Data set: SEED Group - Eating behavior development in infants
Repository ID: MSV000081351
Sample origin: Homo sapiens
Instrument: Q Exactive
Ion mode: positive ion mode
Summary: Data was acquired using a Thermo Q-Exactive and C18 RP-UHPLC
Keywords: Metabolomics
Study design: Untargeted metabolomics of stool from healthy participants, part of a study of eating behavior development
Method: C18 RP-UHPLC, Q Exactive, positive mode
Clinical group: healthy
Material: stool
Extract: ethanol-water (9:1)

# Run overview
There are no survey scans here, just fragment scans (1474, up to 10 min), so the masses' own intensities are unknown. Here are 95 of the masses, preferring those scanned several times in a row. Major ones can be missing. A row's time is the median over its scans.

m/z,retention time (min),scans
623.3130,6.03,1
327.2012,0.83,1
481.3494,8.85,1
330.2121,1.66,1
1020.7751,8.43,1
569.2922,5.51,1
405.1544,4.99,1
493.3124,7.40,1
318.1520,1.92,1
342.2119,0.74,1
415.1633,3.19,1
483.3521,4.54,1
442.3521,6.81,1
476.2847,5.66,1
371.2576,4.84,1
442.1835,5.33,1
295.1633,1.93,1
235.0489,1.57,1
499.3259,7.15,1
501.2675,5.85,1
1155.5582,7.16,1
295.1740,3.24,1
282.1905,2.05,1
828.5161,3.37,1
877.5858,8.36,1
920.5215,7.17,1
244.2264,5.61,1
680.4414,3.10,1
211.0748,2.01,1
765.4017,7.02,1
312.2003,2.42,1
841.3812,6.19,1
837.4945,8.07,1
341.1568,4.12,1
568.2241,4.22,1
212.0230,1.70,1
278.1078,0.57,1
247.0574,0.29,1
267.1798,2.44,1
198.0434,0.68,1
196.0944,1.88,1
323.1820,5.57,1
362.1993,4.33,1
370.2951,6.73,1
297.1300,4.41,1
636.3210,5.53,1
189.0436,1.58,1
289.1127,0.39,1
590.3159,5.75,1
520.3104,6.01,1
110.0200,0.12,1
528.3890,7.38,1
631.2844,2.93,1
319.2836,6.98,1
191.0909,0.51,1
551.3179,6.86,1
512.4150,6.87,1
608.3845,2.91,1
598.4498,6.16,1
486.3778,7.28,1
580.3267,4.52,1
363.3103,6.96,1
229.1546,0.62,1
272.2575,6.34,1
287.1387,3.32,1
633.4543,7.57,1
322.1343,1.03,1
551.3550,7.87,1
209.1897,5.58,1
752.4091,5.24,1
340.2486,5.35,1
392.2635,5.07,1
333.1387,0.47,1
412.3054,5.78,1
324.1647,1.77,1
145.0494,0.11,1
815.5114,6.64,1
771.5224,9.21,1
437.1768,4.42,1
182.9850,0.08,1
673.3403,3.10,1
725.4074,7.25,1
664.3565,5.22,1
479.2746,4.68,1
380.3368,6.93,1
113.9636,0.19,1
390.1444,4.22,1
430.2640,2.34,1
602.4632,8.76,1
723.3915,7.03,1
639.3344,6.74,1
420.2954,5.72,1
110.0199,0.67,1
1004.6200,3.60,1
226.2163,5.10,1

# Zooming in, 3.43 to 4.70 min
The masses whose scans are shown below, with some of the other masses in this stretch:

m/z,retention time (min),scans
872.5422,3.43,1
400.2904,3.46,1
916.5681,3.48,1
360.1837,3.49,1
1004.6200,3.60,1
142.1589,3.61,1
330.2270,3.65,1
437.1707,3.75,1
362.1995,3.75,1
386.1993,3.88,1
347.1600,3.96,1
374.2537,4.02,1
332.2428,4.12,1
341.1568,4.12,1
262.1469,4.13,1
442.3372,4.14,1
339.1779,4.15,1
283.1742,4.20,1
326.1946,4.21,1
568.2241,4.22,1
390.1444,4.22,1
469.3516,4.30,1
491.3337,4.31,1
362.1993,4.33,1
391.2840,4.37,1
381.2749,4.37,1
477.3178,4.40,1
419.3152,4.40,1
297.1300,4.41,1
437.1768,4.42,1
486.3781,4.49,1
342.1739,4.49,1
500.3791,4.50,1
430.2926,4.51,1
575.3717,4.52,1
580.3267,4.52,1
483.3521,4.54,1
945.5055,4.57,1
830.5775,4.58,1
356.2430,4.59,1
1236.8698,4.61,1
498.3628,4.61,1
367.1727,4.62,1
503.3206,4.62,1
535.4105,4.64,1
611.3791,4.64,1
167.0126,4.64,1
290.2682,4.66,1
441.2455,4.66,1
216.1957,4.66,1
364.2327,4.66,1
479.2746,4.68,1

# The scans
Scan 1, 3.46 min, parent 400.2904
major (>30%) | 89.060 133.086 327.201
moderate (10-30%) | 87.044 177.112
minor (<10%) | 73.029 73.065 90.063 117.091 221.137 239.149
[M+NH4]+ of C18H38O8; best candidate, uncertain: CC(C)(C)OCCOCCOCCOCCOCCOCCOCCO. (p = 0.62). Class: Organooxygen compounds.
Peaks:
- 73.029 C3H5O2+
- 87.044 C4H7O2+
- 89.060 C4H9O2+
- 177.112 C8H17O4+
- 327.201 C14H31O8+
Candidates for C18H38O8 [M+NH4]+, with the chance of each:
- 62% CC(C)(C)OCCOCCOCCOCCOCCOCCOCCO
- 5% CCC(C)OCCOCCOCCOCCOCCOCCOCCO
- 33% other

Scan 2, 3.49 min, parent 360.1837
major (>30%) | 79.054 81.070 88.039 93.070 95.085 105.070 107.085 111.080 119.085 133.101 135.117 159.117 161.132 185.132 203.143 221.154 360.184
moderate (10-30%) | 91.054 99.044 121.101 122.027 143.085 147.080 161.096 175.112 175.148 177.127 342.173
C17H30NO5S+; most likely C17H29NO5S as [M+H]+. No structure assigned. (p = 0.90).
Peaks:
- 79.054 C6H7+
- 81.070 C6H9+
- 88.039 C3H6NO2+
- 91.054 C7H7+
- 93.070 C7H9+
- 95.085 C7H11+
- 99.044 C5H7O2+
- 105.070 C8H9+
- 107.085 C8H11+
- 111.080 C7H11O+
- 119.085 C9H11+
- 122.027 C3H8NO2S+
- 135.117 C10H15+
- 143.085 C11H11+
- 147.080 C10H11O+
- 159.117 C12H15+
- 161.096 C11H13O+
- 161.132 C12H17+
- 175.112 C12H15O+
- 175.148 C13H19+
- 177.127 C12H17O+
- 185.132 C14H17+
- 203.143 C14H19O+
- 221.154 C14H21O2+
- 342.173 C17H28NO4S+
- 360.184 C17H30NO5S+ precursor

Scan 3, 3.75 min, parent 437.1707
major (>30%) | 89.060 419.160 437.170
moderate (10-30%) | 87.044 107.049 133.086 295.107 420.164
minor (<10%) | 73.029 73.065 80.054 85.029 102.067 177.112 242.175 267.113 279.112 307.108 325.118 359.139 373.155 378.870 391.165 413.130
Tentative composition C24H25N2O6+. (p = 0.86).
Peaks:
- 73.029 C3H5O2+
- 73.065 C4H9O+
- 85.029 C4H5O2+
- 87.044 C4H7O2+
- 107.049 C7H7O+
- 279.112 C17H15N2O2+
- 295.107 C17H15N2O3+
- 307.108 C18H15N2O3+
- 325.118 C18H17N2O4+
- 373.155 C23H21N2O3+
- 391.165 C23H23N2O4+
- 419.160 C24H23N2O5+
- 437.170 C24H25N2O6+ precursor

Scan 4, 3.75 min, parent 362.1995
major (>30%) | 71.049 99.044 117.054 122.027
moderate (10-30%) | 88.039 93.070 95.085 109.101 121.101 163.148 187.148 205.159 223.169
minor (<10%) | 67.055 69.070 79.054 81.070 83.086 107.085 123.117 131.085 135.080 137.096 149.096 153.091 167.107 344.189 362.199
C17H32NO5S+; most likely C17H31NO5S as [M+H]+. No structure assigned. (p = 0.78).
Peaks:
- 67.055 C5H7+
- 69.070 C5H9+
- 71.049 C4H7O+
- 81.070 C6H9+
- 88.039 C3H6NO2+
- 93.070 C7H9+
- 95.085 C7H11+
- 99.044 C5H7O2+
- 107.085 C8H11+
- 109.101 C8H13+
- 117.054 C5H9O3+
- 122.027 C3H8NO2S+
- 131.085 C10H11+
- 135.080 C9H11O+
- 149.096 C10H13O+
- 163.148 C12H19+
- 167.107 C10H15O2+
- 187.148 C14H19+
- 205.159 C14H21O+
- 223.169 C14H23O2+
- 344.189 C17H30NO4S+
- 362.199 C17H32NO5S+ precursor

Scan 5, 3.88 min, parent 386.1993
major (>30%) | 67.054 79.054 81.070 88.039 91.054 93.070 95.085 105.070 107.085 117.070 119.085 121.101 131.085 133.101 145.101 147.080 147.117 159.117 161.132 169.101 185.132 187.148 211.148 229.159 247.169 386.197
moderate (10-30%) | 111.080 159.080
C19H32NO5S+; most likely C19H31NO5S as [M+H]+. No structure assigned. (p = 0.75).
Peaks:
- 67.054 C5H7+
- 79.054 C6H7+
- 81.070 C6H9+
- 88.039 C3H6NO2+
- 91.054 C7H7+
- 93.070 C7H9+
- 95.085 C7H11+
- 105.070 C8H9+
- 107.085 C8H11+
- 111.080 C7H11O+
- 117.070 C9H9+
- 119.085 C9H11+
- 131.085 C10H11+
- 145.101 C11H13+
- 147.080 C10H11O+
- 147.117 C11H15+
- 159.080 C11H11O+
- 159.117 C12H15+
- 161.132 C12H17+
- 169.101 C13H13+
- 185.132 C14H17+
- 187.148 C14H19+
- 211.148 C16H19+
- 229.159 C16H21O+
- 247.169 C16H23O2+
- 386.197 C19H32NO5S+ precursor
Candidates for C19H31NO5S [M+H]+, with the chance of each:
- 15% CC1CCCC=CC2CCCC2C(O)C(SCC(N)C(=O)O)CC(=O)O1 (in silico)
- 85% other

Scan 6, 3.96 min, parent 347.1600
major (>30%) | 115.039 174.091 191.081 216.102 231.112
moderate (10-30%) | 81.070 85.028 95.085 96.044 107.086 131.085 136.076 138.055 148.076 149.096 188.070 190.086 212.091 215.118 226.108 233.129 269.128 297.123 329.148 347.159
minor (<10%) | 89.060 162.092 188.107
Tentative composition C18H23N2O5+. (p = 0.75).
Peaks:
- 81.070 C6H9+
- 85.028 C4H5O2+
- 95.085 C7H11+
- 96.044 C5H6NO+
- 107.086 C8H11+
- 115.039 C5H7O3+
- 131.085 C10H11+
- 136.076 C8H10NO+
- 138.055 C7H8NO2+
- 148.076 C9H10NO+
- 149.096 C10H13O+
- 162.092 C10H12NO+
- 174.091 C11H12NO+
- 188.070 C11H10NO2+
- 188.107 C12H14NO+
- 190.086 C11H12NO2+
- 191.081 C10H11N2O2+
- 212.091 C10H14NO4+
- 215.118 C13H15N2O+
- 216.102 C13H14NO2+
- 226.108 C11H16NO4+
- 231.112 C13H15N2O2+
- 233.129 C13H17N2O2+
- 269.128 C16H17N2O2+
- 297.123 C17H17N2O3+
- 329.148 C18H21N2O4+
- 347.159 C18H23N2O5+ precursor

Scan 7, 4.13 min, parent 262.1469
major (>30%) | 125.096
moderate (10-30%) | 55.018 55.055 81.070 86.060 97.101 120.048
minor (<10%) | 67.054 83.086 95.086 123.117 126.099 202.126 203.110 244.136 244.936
C12H24NO3S+; most likely C12H23NO3S as [M+H]+. No structure assigned. (p = 0.98).
Peaks:
- 55.018 C3H3O+
- 55.055 C4H7+
- 81.070 C6H9+
- 83.086 C6H11+
- 86.060 C4H8NO+
- 95.086 C7H11+
- 97.101 C7H13+
- 120.048 C4H10NOS+
- 125.096 C8H13O+
- 244.136 C12H22NO2S+

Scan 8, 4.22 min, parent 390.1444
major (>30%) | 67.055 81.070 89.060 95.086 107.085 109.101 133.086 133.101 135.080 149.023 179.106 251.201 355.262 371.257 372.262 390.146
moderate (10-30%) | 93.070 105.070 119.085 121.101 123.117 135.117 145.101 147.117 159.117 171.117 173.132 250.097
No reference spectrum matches. No formula scored well. By mass alone: 173.132 C13H17+, 171.117 C13H15+, 159.117 C12H15+, 147.117 C11H15+, 145.101 C11H13+, 135.117 C10H15+, 135.080 C9H11O+, 123.117 C9H15+, 119.085 C9H11+, 109.101 C8H13+, 107.085 C8H11+, 105.070 C8H9+, 95.086 C7H11+, 93.070 C7H9+, 89.060 C4H9O2+, 81.070 C6H9+, 67.055 C5H7+. Commonly read as 89.060 (polyethylene glycol unit), though other structures fit.

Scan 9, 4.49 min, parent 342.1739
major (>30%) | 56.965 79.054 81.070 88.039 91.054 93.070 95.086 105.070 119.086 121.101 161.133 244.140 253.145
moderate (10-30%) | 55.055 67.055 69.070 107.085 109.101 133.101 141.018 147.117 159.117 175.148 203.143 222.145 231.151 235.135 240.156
C17H28NO4S+; most likely C17H27NO4S as [M+H]+. No structure assigned. A better scan would help confirm this. (p = 0.74).
Peaks:
- 55.055 C4H7+
- 67.055 C5H7+
- 69.070 C5H9+
- 79.054 C6H7+
- 81.070 C6H9+
- 88.039 C3H6NO2+
- 91.054 C7H7+
- 93.070 C7H9+
- 95.086 C7H11+
- 105.070 C8H9+
- 107.085 C8H11+
- 109.101 C8H13+
- 119.086 C9H11+
- 141.018 C6H5O4+
- 147.117 C11H15+
- 159.117 C12H15+
- 161.133 C12H17+
- 175.148 C13H19+
- 203.143 C14H19O+
- 235.135 C17H17N+•
- 253.145 C17H19NO+•

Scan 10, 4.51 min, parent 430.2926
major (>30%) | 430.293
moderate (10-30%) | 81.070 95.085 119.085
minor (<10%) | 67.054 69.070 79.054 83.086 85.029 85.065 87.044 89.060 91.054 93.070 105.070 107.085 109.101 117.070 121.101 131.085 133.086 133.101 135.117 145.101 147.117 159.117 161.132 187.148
Tentative composition C26H40NO4+. A better scan would help confirm this. (p = 0.51).
Peaks:
- 67.054 C5H7+
- 69.070 C5H9+
- 79.054 C6H7+
- 81.070 C6H9+
- 83.086 C6H11+
- 85.029 C4H5O2+
- 85.065 C5H9O+
- 87.044 C4H7O2+
- 91.054 C7H7+
- 93.070 C7H9+
- 95.085 C7H11+
- 105.070 C8H9+
- 107.085 C8H11+
- 109.101 C8H13+
- 117.070 C9H9+
- 119.085 C9H11+
- 131.085 C10H11+
- 135.117 C10H15+
- 145.101 C11H13+
- 147.117 C11H15+
- 159.117 C12H15+
- 161.132 C12H17+
- 187.148 C14H19+
- 430.293 C26H40NO4+ precursor

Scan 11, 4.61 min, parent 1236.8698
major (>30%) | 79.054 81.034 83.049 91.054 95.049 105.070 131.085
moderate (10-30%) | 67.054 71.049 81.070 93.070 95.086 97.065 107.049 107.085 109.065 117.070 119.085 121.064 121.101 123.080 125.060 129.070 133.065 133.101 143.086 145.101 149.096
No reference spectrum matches. No formula scored well. By mass alone: 149.096 C10H13O+, 145.101 C11H13+, 143.086 C11H11+, 131.085 C10H11+, 129.070 C10H9+, 125.060 C7H9O2+, 123.080 C8H11O+, 119.085 C9H11+, 117.070 C9H9+, 109.065 C7H9O+, 107.085 C8H11+, 107.049 C7H7O+, 105.070 C8H9+, 97.065 C6H9O+, 95.086 C7H11+, 95.049 C6H7O+, 93.070 C7H9+, 91.054 C7H7+, 83.049 C5H7O+, 81.070 C6H9+, 81.034 C5H5O+, 79.054 C6H7+, 71.049 C4H7O+, 67.054 C5H7+. Commonly read as 91.054 (benzyl or tropylium), though other structures fit.

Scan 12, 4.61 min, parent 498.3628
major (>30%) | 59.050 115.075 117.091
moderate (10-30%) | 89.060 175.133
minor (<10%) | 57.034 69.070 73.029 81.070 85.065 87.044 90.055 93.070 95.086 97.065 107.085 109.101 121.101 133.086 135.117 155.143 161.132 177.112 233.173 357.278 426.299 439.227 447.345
C24H52NO9+; most likely C24H48O9 as [M+NH4]+. No structure assigned. (p = 0.84).
Peaks:
- 57.034 C3H5O+
- 59.050 C3H7O+
- 81.070 C6H9+
- 87.044 C4H7O2+
- 89.060 C4H9O2+
- 95.086 C7H11+
- 97.065 C6H9O+
- 109.101 C8H13+
- 115.075 C6H11O2+
- 117.091 C6H13O2+
- 155.143 C10H19O+
- 175.133 C9H19O3+

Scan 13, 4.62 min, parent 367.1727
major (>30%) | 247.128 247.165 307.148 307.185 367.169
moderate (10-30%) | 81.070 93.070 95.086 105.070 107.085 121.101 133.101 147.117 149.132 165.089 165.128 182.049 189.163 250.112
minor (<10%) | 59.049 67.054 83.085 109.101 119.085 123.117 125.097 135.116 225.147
C17H28NaO7+; most likely C17H28O7 as [M+Na]+. No structure assigned.

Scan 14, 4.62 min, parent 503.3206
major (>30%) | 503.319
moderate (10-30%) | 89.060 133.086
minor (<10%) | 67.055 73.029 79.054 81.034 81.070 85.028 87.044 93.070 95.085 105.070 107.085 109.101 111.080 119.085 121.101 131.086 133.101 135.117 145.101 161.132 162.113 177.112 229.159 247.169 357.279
Tentative composition C24H48NaO9+. Another ion of the same compound would help confirm this. (p = 0.62).
Peaks:
- 67.055 C5H7+
- 73.029 C3H5O2+
- 79.054 C6H7+
- 81.034 C5H5O+
- 81.070 C6H9+
- 85.028 C4H5O2+
- 87.044 C4H7O2+
- 89.060 C4H9O2+
- 93.070 C7H9+
- 95.085 C7H11+
- 105.070 C8H9+
- 107.085 C8H11+
- 109.101 C8H13+
- 111.080 C7H11O+
- 119.085 C9H11+
- 131.086 C10H11+
- 135.117 C10H15+
- 145.101 C11H13+
- 161.132 C12H17+
- 177.112 C8H17O4+
- 229.159 C16H21O+
- 247.169 C16H23O2+
- 503.319 C24H48NaO9+ precursor

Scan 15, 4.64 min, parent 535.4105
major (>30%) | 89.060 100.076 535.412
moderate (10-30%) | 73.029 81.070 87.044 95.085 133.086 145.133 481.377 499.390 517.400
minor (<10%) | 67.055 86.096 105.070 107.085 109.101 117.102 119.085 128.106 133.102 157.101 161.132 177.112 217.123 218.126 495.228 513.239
C31H55N2O5+; most likely C31H54N2O5 as [M+H]+. No structure assigned. (p = 0.78).
Peaks:
- 67.055 C5H7+
- 73.029 C3H5O2+
- 81.070 C6H9+
- 86.096 C5H12N+
- 87.044 C4H7O2+
- 95.085 C7H11+
- 100.076 C5H10NO+
- 105.070 C8H9+
- 107.085 C8H11+
- 109.101 C8H13+
- 117.102 C5H13N2O+
- 119.085 C9H11+
- 128.106 C7H14NO+
- 145.133 C7H17N2O+
- 157.101 C12H13+
- 161.132 C12H17+
- 217.123 C14H17O2+
- 481.377 C31H49N2O2+
- 499.390 C31H51N2O3+
- 517.400 C31H53N2O4+
- 535.412 C31H55N2O5+ precursor
Candidates for C31H54N2O5 [M+H]+, with the chance of each:
- 15% CC(CCC(=O)NCCCN1CCOCC1)C1CCC2C3C(O)CC4CC(O)CCC4(C)C3CC(O)C12C
- 3% CC(=O)NCCCCCNC(=O)CCC(C)C1CCC2C3C(O)C(O)C4CC(O)CCC4(C)C3CCC12C (in silico)
- 82% other

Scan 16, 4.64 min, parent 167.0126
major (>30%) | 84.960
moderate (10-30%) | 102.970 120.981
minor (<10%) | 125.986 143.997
Reads as inorganic or metal-containing ion. (p = 0.80)

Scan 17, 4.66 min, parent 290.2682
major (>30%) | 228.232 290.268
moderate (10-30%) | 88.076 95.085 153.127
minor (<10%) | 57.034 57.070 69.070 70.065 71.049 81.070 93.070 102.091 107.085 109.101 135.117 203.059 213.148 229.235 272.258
Likely 2-[decyl-[2-(2-hydroxyethoxy)ethyl]amino]ethanol, CCCCCCCCCCN(CCO)CCOCCO or a close isomer (C16H35NO3, [M+H]+). (p = 0.72).
Peaks:
- 57.034 C3H5O+
- 57.070 C4H9+
- 69.070 C5H9+
- 70.065 C4H8N+
- 71.049 C4H7O+
- 81.070 C6H9+
- 88.076 C4H10NO+
- 93.070 C7H9+
- 95.085 C7H11+
- 102.091 C5H12NO+
- 107.085 C8H11+
- 135.117 C10H15+
- 153.127 C10H17O+
- 228.232 C14H30NO+
- 272.258 C16H34NO2+
- 290.268 C16H36NO3+ precursor

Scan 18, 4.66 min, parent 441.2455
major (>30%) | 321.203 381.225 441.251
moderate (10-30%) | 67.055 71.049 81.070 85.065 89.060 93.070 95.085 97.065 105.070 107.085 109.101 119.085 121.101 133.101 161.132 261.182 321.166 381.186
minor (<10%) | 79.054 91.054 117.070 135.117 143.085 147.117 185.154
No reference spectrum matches. No formula scored well. Neutral losses: C2H4O2 to 381.225, C6H12O6 to 261.182. By mass alone: 161.132 C12H17+, 147.117 C11H15+, 143.085 C11H11+, 135.117 C10H15+, 119.085 C9H11+, 117.070 C9H9+, 109.101 C8H13+, 107.085 C8H11+, 105.070 C8H9+, 97.065 C6H9O+, 95.085 C7H11+, 93.070 C7H9+, 91.054 C7H7+, 89.060 C4H9O2+, 85.065 C5H9O+, 81.070 C6H9+, 79.054 C6H7+, 71.049 C4H7O+, 67.055 C5H7+. Commonly read as 91.054 (benzyl or tropylium), 89.060 (polyethylene glycol unit), though other structures fit.

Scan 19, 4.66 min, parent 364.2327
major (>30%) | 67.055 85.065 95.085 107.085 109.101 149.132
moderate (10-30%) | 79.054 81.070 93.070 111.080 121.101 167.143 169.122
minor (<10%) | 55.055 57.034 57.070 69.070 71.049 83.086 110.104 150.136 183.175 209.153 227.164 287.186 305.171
Tentative composition C17H34NO7+. (p = 0.63).
Peaks:
- 55.055 C4H7+
- 57.034 C3H5O+
- 67.055 C5H7+
- 69.070 C5H9+
- 71.049 C4H7O+
- 79.054 C6H7+
- 81.070 C6H9+
- 83.086 C6H11+
- 85.065 C5H9O+
- 93.070 C7H9+
- 95.085 C7H11+
- 107.085 C8H11+
- 109.101 C8H13+
- 111.080 C7H11O+
- 149.132 C11H17+
- 167.143 C11H19O+
- 169.122 C10H17O2+
- 227.164 C13H23O3+
- 287.186 C15H27O5+

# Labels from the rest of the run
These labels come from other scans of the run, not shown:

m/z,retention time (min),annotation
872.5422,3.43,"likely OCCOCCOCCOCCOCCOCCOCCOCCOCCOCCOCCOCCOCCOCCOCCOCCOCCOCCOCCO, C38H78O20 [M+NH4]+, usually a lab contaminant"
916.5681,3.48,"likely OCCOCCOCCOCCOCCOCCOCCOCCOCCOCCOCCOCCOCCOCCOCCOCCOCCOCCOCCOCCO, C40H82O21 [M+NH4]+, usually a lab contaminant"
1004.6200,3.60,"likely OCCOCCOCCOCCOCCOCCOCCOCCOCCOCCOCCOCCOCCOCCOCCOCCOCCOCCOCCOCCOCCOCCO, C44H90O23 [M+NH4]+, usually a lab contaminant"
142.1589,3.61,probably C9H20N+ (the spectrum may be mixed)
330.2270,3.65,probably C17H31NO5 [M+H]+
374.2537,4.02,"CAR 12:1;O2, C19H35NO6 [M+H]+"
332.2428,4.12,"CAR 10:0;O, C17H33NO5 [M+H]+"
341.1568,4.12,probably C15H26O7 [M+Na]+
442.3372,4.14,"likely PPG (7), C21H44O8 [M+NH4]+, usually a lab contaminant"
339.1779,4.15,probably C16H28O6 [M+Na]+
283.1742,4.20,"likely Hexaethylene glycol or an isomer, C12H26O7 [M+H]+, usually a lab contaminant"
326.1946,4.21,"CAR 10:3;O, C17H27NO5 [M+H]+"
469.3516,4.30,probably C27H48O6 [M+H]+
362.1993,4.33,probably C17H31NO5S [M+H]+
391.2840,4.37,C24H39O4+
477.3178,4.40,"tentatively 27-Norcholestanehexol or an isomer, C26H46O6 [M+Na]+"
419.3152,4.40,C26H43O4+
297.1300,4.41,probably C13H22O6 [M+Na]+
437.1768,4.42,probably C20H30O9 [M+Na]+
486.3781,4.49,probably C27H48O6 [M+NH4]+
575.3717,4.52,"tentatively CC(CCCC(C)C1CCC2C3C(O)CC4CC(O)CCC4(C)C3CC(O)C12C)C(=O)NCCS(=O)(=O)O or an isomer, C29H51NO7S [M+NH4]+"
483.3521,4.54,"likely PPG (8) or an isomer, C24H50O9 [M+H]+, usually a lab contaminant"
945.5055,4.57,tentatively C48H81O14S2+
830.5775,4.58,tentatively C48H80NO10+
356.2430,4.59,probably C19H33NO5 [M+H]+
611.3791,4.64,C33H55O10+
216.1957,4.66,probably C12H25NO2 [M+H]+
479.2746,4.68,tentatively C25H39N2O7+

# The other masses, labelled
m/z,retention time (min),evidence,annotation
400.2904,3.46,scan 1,"tentatively CC(C)(C)OCCOCCOCCOCCOCCOCCOCCO, C18H38O8 [M+NH4]+, usually a lab contaminant"
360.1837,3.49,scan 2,probably C17H29NO5S [M+H]+
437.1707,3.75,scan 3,tentatively C24H25N2O6+
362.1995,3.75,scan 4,probably C17H31NO5S [M+H]+
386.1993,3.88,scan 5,probably C19H31NO5S [M+H]+
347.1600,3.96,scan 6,tentatively C18H23N2O5+
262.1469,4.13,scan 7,probably C12H23NO3S [M+H]+
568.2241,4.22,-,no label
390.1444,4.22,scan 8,no label
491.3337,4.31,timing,probably [M+Na]+ of the molecule that gives 469.3516 (C27H48O6)
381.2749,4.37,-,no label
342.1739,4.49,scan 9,probably C17H27NO4S [M+H]+
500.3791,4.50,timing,"probably [M+NH4]+ of the molecule that gives 483.3521 (likely PPG (8) or an isomer), usually a lab contaminant"
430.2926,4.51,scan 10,tentatively C26H40NO4+
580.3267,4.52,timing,probably [M+Na]+ of the molecule that gives 575.3717 (C29H51NO7S)
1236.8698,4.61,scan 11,no label
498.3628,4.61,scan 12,probably C24H48O9 [M+NH4]+
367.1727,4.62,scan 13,probably C17H28O7 [M+Na]+
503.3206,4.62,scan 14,tentatively C24H48NaO9+
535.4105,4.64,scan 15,probably C31H54N2O5 [M+H]+
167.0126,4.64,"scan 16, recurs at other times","probably an inorganic or metal-containing ion (perhaps background, or a peak's tail)"
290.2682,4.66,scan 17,"likely 2-[decyl-[2-(2-hydroxyethoxy)ethyl]amino]ethanol or an isomer, C16H35NO3 [M+H]+, usually a lab contaminant"
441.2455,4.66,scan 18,no label
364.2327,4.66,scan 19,tentatively C17H34NO7+

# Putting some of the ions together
- At 4.30 min, 2 masses probably come from one molecule, C27H48O6: 469.3516 [M+H]+ and 491.3337 [M+Na]+.
- At 4.52 min, 2 masses probably come from one molecule, tentatively CC(CCCC(C)C1CCC2C3C(O)CC4CC(O)CCC4(C)C3CC(O)C12C)C(=O)NCCS(=O)(=O)O or an isomer (C29H51NO7S): 575.3717 [M+NH4]+ and 580.3267 [M+Na]+.
- At 4.54 min, 2 masses probably come from one molecule, likely PPG (8) or an isomer (C24H50O9), usually a lab contaminant: 483.3521 [M+H]+ and 500.3791 [M+NH4]+.